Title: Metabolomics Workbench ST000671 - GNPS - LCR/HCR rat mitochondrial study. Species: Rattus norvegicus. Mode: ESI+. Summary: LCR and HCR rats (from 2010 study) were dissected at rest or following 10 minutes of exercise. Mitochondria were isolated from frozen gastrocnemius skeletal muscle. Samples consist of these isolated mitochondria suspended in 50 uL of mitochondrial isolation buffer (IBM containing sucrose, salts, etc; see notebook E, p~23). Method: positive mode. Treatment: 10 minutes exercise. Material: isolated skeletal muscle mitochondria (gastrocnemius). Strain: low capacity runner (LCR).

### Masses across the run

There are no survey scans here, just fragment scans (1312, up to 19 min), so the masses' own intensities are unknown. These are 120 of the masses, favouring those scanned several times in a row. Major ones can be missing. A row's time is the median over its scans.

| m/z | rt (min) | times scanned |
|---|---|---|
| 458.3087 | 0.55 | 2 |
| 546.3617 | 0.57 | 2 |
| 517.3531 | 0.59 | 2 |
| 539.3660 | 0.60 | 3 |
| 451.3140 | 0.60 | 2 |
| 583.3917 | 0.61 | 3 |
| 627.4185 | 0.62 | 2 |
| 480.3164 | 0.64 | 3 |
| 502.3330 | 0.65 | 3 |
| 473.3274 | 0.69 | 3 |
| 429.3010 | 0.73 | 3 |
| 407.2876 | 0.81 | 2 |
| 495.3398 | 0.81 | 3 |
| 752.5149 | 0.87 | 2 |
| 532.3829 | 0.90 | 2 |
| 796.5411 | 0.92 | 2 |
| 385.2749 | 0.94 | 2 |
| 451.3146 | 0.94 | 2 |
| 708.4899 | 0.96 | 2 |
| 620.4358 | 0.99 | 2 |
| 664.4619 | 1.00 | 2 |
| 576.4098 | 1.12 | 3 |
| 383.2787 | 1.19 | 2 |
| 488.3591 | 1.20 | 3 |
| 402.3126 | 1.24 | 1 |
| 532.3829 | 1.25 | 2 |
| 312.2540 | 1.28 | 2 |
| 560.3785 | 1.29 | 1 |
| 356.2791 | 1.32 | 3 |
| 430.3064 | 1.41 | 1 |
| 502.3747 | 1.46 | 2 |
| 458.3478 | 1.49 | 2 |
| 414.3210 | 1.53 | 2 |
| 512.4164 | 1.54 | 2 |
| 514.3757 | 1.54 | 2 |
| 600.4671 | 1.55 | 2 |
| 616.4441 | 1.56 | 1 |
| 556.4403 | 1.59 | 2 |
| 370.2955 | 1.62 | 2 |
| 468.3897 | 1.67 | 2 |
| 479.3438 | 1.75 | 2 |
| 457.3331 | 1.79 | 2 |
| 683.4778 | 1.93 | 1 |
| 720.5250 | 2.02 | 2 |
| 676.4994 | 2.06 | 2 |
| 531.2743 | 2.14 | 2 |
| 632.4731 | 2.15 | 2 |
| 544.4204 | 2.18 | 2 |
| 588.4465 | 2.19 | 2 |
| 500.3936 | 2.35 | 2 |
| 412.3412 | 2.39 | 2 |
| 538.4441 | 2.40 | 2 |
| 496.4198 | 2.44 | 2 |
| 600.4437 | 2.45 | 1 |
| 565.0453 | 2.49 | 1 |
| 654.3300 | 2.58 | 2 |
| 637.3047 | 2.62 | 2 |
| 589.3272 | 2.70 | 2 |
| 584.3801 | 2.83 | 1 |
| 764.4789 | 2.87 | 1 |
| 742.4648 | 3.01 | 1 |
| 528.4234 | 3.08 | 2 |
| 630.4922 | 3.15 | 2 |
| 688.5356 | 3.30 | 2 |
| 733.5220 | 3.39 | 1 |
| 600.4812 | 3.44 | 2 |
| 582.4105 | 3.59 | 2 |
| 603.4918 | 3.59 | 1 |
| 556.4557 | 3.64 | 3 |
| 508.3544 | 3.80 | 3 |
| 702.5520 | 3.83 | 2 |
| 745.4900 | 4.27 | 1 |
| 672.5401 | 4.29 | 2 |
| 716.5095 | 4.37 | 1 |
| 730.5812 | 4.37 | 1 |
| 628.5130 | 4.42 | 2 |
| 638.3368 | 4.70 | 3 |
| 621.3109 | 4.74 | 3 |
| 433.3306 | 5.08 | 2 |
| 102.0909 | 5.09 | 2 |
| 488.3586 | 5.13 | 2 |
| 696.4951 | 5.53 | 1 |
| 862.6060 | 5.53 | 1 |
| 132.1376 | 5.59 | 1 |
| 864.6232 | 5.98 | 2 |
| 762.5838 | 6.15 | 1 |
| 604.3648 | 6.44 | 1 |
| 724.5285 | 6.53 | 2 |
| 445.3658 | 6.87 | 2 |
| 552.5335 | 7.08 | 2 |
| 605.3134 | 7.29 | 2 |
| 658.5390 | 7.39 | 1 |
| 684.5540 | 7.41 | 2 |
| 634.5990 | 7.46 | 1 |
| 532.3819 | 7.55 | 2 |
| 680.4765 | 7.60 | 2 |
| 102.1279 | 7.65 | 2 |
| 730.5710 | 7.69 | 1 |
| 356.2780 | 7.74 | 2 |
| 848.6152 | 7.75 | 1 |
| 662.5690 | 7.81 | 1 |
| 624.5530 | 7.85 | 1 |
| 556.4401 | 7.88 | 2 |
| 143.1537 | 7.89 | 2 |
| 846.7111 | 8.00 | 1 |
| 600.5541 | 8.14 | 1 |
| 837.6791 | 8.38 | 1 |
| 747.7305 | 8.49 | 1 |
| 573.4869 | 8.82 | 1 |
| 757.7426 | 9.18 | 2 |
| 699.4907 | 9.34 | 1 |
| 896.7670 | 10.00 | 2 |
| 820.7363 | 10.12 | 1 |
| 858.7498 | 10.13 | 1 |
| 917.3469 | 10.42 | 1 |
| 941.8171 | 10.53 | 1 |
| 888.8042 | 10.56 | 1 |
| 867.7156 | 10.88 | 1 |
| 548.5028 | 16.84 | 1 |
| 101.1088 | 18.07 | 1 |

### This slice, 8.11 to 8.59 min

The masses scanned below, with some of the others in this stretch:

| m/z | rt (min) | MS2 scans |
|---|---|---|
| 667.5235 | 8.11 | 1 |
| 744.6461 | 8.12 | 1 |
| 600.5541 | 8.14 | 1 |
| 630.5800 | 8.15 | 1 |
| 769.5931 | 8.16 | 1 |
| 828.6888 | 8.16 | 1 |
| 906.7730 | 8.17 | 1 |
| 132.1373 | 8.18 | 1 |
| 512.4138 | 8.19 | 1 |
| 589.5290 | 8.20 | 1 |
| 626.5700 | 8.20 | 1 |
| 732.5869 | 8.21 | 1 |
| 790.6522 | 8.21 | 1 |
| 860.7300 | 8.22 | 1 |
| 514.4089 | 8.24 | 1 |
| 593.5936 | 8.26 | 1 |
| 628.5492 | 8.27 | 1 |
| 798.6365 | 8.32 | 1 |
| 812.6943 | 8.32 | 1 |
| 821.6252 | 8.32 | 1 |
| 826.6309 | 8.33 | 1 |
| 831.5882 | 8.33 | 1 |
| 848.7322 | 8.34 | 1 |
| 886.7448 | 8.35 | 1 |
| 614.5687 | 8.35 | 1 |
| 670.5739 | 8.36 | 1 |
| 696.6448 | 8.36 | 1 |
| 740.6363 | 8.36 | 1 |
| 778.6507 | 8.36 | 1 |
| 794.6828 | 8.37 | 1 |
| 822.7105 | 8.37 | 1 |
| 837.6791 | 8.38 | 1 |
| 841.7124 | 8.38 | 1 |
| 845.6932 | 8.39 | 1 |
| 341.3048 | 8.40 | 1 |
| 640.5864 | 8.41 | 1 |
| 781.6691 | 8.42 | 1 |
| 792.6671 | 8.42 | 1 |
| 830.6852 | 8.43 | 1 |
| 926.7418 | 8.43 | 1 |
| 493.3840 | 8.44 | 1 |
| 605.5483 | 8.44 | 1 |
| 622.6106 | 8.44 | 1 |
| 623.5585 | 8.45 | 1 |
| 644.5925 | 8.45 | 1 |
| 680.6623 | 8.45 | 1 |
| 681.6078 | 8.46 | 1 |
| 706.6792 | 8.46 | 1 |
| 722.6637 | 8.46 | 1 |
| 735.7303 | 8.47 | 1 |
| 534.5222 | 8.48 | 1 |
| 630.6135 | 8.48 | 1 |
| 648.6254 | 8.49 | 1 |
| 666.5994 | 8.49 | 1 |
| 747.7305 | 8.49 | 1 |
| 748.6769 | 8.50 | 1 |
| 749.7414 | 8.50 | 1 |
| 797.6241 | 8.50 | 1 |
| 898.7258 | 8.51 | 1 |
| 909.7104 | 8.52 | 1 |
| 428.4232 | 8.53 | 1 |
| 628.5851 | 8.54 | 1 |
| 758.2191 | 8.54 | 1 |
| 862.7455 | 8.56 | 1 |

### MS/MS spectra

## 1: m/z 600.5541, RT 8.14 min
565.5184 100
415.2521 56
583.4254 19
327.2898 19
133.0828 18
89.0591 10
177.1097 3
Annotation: Tentative composition C36H74NO5+.
Peak formulas, by exact mass:
- m/z 327.2898 C20H39O3+
- m/z 565.5184 C36H69O4+

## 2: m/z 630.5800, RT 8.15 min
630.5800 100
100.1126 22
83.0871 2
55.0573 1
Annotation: Likely the lipid Cer 39:1;O2 (C39H77NO3, [M+Na]+). This ion alone may not settle the call.
Peak formulas, by exact mass:
- m/z 100.1126 C6H14N+
- m/z 630.5800 precursor

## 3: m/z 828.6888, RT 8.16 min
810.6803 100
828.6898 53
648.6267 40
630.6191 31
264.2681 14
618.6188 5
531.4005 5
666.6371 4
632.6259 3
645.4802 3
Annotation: C48H94NO9+; most likely C48H93NO9 as [M+H]+. No structure assigned.
Peak formulas, by exact mass:
- m/z 264.2681 C18H34N+
- m/z 618.6188 C41H80NO2+
- m/z 630.6191 C42H80NO2+
- m/z 648.6267 C42H82NO3+
- m/z 666.6371 C42H84NO4+
- m/z 810.6803 C48H92NO8+
- m/z 828.6898 precursor

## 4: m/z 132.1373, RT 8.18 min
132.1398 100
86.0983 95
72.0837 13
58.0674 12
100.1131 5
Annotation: Tentative composition C7H18NO+. A better scan would help confirm this. Much of the strong signal is not assigned to this ion.

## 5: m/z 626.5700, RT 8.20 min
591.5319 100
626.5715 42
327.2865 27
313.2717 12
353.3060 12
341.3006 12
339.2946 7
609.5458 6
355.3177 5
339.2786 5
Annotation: C38H76NO5+; most likely C38H72O5 as [M+NH4]+. No structure assigned. Likely class: Glycerolipids.
Peak formulas, by exact mass:
- m/z 313.2717 C19H37O3+
- m/z 353.3060 C22H41O3+
- m/z 591.5319 C38H71O4+
- m/z 609.5458 C38H73O5+
- m/z 626.5715 precursor

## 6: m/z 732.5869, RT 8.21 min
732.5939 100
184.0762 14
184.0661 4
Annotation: Likely the lipid PC O-33:1 (C41H82NO7P, [M+H]+). A better scan would help confirm this.
Peak formulas, by exact mass:
- m/z 184.0762 C12H10NO+
- m/z 732.5939 precursor

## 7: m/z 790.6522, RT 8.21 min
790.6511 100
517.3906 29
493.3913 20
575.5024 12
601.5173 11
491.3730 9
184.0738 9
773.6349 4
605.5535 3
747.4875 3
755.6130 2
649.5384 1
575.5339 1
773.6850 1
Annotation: Tentative composition C48H88NO7+.
Peak formulas, by exact mass:
- m/z 491.3730 C30H51O5+
- m/z 493.3913 C30H53O5+
- m/z 517.3906 C32H53O5+
- m/z 575.5024 C37H67O4+
- m/z 601.5173 C39H69O4+
- m/z 605.5535 C39H73O4+
- m/z 649.5384 C40H73O6+
- m/z 773.6349 C48H85O7+
- m/z 790.6511 precursor

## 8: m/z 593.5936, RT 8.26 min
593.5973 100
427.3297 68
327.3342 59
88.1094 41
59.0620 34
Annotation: Tentative composition C38H77N2O2+. A better scan would help confirm this.

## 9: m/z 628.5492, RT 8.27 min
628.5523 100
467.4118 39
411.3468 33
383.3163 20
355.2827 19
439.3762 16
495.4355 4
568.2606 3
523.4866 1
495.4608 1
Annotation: Level 3: TG 34:0 | C37H70O6 | [M+NH4]+.
Peak formulas, by exact mass:
- m/z 355.2827 C21H39O4+
- m/z 383.3163 C23H43O4+
- m/z 411.3468 C25H47O4+
- m/z 439.3762 C27H51O4+
- m/z 467.4118 C29H55O4+
- m/z 628.5523 precursor

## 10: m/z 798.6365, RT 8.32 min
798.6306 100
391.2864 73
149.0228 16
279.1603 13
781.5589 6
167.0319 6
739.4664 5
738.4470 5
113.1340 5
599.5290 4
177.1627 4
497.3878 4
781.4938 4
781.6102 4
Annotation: A weak lead: PC O-36:0, C44H90NO7P, [M+Na]+. This ion alone may not settle the call.
Peak formulas, by exact mass:
- m/z 149.0228 C8H5O3+
- m/z 279.1603 C16H23O4+
- m/z 391.2864 C24H39O4+
- m/z 781.6102 C44H87NaO7P+
- m/z 798.6306 precursor

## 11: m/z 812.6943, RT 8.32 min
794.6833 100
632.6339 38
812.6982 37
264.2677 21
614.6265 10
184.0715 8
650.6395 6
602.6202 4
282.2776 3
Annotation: C48H94NO8+; most likely C48H93NO8 as [M+H]+. No structure assigned. Likely class: Sphingolipids.
Peak formulas, by exact mass:
- m/z 264.2677 C18H34N+
- m/z 614.6265 C42H80NO+
- m/z 632.6339 C42H82NO2+
- m/z 794.6833 C48H92NO7+
- m/z 812.6982 precursor

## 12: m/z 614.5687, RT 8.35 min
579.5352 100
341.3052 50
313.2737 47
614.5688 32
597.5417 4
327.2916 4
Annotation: The fragments point to diacylglycerol: DG 16:0_18:0, C37H72O5, [M+NH4]+.
Peak formulas, by exact mass:
- m/z 313.2737 C19H37O3+
- m/z 341.3052 C21H41O3+
- m/z 579.5352 C37H71O4+
- m/z 597.5417 C37H73O5+
- m/z 614.5688 precursor

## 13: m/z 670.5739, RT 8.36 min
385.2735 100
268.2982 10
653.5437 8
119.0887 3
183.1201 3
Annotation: C43H76NO4+; most likely C43H72O4 as [M+NH4]+. No structure assigned.
Peak formulas, by exact mass:
- m/z 268.2982 C18H38N+
- m/z 385.2735 C25H37O3+

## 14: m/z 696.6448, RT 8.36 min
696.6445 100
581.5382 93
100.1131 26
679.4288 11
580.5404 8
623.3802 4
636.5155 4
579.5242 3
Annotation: Small ions: 100.1131 C6H14N+. Candidate ion formulas, none certain: C43H86NO5+ 0.14. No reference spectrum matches.

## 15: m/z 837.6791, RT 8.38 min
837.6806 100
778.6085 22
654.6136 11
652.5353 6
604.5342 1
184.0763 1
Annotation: Likely the lipid SM 42:1;O2 (C47H95N2O6P, [M+Na]+).
Peak formulas, by exact mass:
- m/z 778.6085 C44H86NNaO6P+
- m/z 837.6806 precursor

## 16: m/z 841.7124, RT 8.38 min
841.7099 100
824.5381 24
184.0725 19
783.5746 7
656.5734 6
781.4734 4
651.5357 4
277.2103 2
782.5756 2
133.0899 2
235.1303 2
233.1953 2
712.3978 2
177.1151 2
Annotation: Fragments are those of a sphingomyelin. Mass fits SM 44:2;O2, C49H97N2O6P, as [M+H]+.
Peak formulas, by exact mass:
- m/z 184.0725 C5H15NO4P+
- m/z 656.5734 C39H79NO4P+
- m/z 841.7099 precursor

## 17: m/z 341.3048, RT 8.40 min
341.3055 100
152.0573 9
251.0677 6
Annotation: Tentative composition C21H41O3+. Possibly formed in the source.

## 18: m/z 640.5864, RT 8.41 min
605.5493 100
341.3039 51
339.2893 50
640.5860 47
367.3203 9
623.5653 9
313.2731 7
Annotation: DG 18:0_18:1, C39H74O5, [M+NH4]+; diacylglycerol by its class-specific fragments. Double-bond positions are not determined.
Peak formulas, by exact mass:
- m/z 313.2731 C19H37O3+
- m/z 339.2893 C21H39O3+
- m/z 341.3039 C21H41O3+
- m/z 367.3203 C23H43O3+
- m/z 605.5493 C39H73O4+
- m/z 623.5653 C39H75O5+
- m/z 640.5860 precursor

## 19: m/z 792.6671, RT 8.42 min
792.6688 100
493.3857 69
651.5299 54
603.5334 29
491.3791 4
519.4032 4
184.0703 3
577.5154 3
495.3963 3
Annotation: Tentative composition C48H90NO7+.
Peak formulas, by exact mass:
- m/z 493.3857 C30H53O5+
- m/z 519.4032 C32H55O5+
- m/z 603.5334 C39H71O4+
- m/z 792.6688 precursor

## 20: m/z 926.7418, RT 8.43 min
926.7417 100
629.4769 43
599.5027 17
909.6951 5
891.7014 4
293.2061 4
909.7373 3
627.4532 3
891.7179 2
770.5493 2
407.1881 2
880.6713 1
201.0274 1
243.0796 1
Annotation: Tentative composition C57H100NO8+.
Peak formulas, by exact mass:
- m/z 599.5027 C39H67O4+
- m/z 629.4769 C39H65O6+
- m/z 891.7014 C57H95O7+
- m/z 926.7417 precursor

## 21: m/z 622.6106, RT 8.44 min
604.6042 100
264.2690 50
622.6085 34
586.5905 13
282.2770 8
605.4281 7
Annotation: Lipid: Cer 18:1;O2/22:0 (C40H79NO3, [M+H]+). Double-bond positions are not determined.
Peak formulas, by exact mass:
- m/z 264.2690 C18H34N+
- m/z 586.5905 C40H76NO+
- m/z 604.6042 C40H78NO2+
- m/z 622.6085 precursor

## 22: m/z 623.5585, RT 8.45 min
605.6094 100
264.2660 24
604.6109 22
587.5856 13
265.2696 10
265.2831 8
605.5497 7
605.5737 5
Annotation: Elutes with scan 18, and together they fit one molecule, C39H74O5, as [M+NH4]+ there and [M+H]+ here. The ion is then C39H75O5+.

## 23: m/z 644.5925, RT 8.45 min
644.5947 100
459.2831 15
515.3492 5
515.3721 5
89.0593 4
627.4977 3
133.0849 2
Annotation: Comes out with scan 21, and together they fit one molecule, C40H79NO3, as [M+H]+ there and [M+Na]+ here. The ion is then C40H79NNaO3+.

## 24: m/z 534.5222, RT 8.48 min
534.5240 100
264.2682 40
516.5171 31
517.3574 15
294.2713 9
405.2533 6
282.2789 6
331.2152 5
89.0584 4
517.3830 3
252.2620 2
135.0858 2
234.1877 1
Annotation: [M+H-H2O]+ of Cer 18:1;O2/17:0, C35H69NO3 (rule-based lipid annotation).
Peak formulas, by exact mass:
- m/z 264.2682 C18H34N+
- m/z 282.2789 C18H36NO+
- m/z 516.5171 C35H66NO+
- m/z 534.5240 precursor

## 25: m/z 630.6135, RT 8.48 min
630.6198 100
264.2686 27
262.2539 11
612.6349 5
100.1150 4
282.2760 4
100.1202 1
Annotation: C42H80NO2+; most likely C42H81NO3 as [M+H-H2O]+. No structure assigned. Likely class: Sphingolipids.
Peak formulas, by exact mass:
- m/z 262.2539 C18H32N+
- m/z 264.2686 C18H34N+
- m/z 630.6198 precursor

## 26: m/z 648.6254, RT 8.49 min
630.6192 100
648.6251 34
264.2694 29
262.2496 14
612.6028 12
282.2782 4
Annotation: Elutes with scan 25, and together they fit one molecule, C42H81NO3, as [M+H-H2O]+ there and [M+H]+ here. A weak lead: Cer 42:2;O2, C42H81NO3, [M+H]+.
Peak formulas, by exact mass:
- m/z 264.2694 C18H34N+
- m/z 282.2782 C18H36NO+
- m/z 630.6192 C42H80NO2+
- m/z 648.6251 precursor

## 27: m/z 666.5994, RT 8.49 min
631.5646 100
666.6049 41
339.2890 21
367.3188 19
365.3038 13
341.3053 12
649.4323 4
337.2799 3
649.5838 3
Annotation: DG 38:2, C41H76O5, [M+NH4]+; diacylglycerol by its class-specific fragments.
Peak formulas, by exact mass:
- m/z 339.2890 C21H39O3+
- m/z 341.3053 C21H41O3+
- m/z 365.3038 C23H41O3+
- m/z 367.3188 C23H43O3+
- m/z 631.5646 C41H75O4+
- m/z 666.6049 precursor

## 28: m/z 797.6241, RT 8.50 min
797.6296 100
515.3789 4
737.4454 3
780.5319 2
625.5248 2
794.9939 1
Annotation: Tentative composition C48H86NaO7+. This ion alone may not settle the call.

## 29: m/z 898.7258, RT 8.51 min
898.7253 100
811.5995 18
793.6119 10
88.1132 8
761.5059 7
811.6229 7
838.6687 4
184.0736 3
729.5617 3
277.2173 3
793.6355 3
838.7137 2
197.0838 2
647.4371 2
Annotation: Small ions: 88.1132 C5H14N+. Formula: undetermined. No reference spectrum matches.

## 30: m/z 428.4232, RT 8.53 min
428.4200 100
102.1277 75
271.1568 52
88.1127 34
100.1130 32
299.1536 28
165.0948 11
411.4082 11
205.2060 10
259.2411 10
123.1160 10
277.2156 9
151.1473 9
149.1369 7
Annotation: Small ions: 102.1277 C6H16N+, 100.1130 C6H14N+, 88.1127 C5H14N+. Formula: undetermined. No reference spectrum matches.

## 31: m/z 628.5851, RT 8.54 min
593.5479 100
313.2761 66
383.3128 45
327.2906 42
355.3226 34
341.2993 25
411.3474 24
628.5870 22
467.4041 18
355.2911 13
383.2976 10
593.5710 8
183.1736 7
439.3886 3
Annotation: Ion formula C38H78NO5+; adduct and structure open. Likely class: Glycerolipids.
Peak formulas, by exact mass:
- m/z 183.1736 C12H23O+
- m/z 327.2906 C20H39O3+
- m/z 355.3226 C22H43O3+
- m/z 593.5479 C38H73O4+
- m/z 628.5870 precursor

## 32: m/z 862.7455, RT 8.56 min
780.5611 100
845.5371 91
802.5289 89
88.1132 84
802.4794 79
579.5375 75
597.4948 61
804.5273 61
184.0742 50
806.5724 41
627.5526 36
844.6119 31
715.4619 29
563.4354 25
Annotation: Small ions: 88.1132 C5H14N+. Formula: undetermined. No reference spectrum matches.

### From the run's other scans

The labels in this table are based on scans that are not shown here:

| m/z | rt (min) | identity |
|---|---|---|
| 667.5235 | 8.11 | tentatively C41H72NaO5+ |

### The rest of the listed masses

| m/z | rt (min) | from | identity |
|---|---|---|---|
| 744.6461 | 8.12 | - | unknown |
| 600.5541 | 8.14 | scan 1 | tentatively C36H74NO5+ |
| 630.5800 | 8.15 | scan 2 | likely Cer 39:1;O2, C39H77NO3 [M+Na]+ |
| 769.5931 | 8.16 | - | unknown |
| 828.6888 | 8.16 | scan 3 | probably C48H93NO9 [M+H]+ |
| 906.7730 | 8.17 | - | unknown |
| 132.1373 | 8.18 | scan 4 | tentatively C7H18NO+ (the spectrum may be mixed) |
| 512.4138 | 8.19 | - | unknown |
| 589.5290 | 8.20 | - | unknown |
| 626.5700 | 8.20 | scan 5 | probably C38H72O5 [M+NH4]+ |
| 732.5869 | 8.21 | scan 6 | likely PC O-33:1, C41H82NO7P [M+H]+ |
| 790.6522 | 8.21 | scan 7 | tentatively C48H88NO7+ |
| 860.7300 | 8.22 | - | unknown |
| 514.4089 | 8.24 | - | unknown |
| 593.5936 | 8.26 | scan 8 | tentatively C38H77N2O2+ |
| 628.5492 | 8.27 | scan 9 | TG 34:0, C37H70O6 [M+NH4]+ |
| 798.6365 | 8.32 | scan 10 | tentatively PC O-36:0, C44H90NO7P [M+Na]+ |
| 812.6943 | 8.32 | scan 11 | probably C48H93NO8 [M+H]+ |
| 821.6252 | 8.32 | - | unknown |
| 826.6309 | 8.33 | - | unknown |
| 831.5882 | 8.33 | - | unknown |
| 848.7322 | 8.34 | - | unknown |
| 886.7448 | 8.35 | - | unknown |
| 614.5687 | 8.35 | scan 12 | DG 16:0_18:0, C37H72O5 [M+NH4]+ |
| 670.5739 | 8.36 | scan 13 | probably C43H72O4 [M+NH4]+ |
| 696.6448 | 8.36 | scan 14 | unknown |
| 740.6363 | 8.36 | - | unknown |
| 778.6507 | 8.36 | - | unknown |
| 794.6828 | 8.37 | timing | probably [M+H-H2O]+ of the molecule that gives 812.6943 (C48H93NO8) |
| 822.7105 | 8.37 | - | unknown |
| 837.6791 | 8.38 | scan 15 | likely SM 42:1;O2, C47H95N2O6P [M+Na]+ |
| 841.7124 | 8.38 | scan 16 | SM 44:2;O2, C49H97N2O6P [M+H]+ |
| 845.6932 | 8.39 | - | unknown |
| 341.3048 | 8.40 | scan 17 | tentatively C21H41O3+ |
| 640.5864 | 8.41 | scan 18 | DG 18:0_18:1, C39H74O5 [M+NH4]+ |
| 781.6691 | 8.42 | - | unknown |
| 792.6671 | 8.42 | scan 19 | tentatively C48H90NO7+ |
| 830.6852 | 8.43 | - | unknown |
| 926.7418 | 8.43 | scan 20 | tentatively C57H100NO8+ |
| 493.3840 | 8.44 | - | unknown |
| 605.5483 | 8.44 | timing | probably [M+H-H2O]+ of the molecule that gives 640.5864 (DG 18:0_18:1) |
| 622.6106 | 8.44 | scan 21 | Cer 18:1;O2/22:0, C40H79NO3 [M+H]+ |
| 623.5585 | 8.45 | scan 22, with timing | probably [M+H]+ of the molecule that gives 640.5864 (DG 18:0_18:1) |
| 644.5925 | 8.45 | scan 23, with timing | probably [M+Na]+ of the molecule that gives 622.6106 (Cer 18:1;O2/22:0) |
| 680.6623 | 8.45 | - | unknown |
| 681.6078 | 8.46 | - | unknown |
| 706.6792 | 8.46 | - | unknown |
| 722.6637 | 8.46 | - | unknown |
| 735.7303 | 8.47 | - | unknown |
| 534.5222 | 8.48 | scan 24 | Cer 18:1;O2/17:0, C35H69NO3 [M+H-H2O]+ |
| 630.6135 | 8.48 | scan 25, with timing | probably [M+H-H2O]+ of the molecule that gives 648.6254 (tentatively Cer 42:2;O2) |
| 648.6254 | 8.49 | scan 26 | tentatively Cer 42:2;O2, C42H81NO3 [M+H]+ |
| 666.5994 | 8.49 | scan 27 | DG 38:2, C41H76O5 [M+NH4]+ |
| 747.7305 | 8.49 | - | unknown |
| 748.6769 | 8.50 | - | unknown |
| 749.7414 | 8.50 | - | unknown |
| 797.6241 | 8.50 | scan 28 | tentatively C48H86NaO7+ |
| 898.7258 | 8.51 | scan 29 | unknown |
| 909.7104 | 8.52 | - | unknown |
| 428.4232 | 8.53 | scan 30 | unknown |
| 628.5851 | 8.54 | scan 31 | C38H78NO5+ |
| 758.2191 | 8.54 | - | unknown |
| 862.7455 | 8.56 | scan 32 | unknown |

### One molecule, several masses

- At 8.32 min, 2 masses probably come from one molecule, C48H93NO8: 812.6943 [M+H]+ and 794.6828 [M+H-H2O]+.
- At 8.41 min, 3 masses probably come from one molecule, DG 18:0_18:1 (C39H74O5): 640.5864 [M+NH4]+, 623.5585 [M+H]+ and 605.5483 [M+H-H2O]+.
- At 8.44 min, 2 masses probably come from one molecule, Cer 18:1;O2/22:0 (C40H79NO3): 622.6106 [M+H]+ and 644.5925 [M+Na]+.
- At 8.49 min, 2 masses probably come from one molecule, tentatively Cer 42:2;O2 (C42H81NO3): 648.6254 [M+H]+ and 630.6135 [M+H-H2O]+.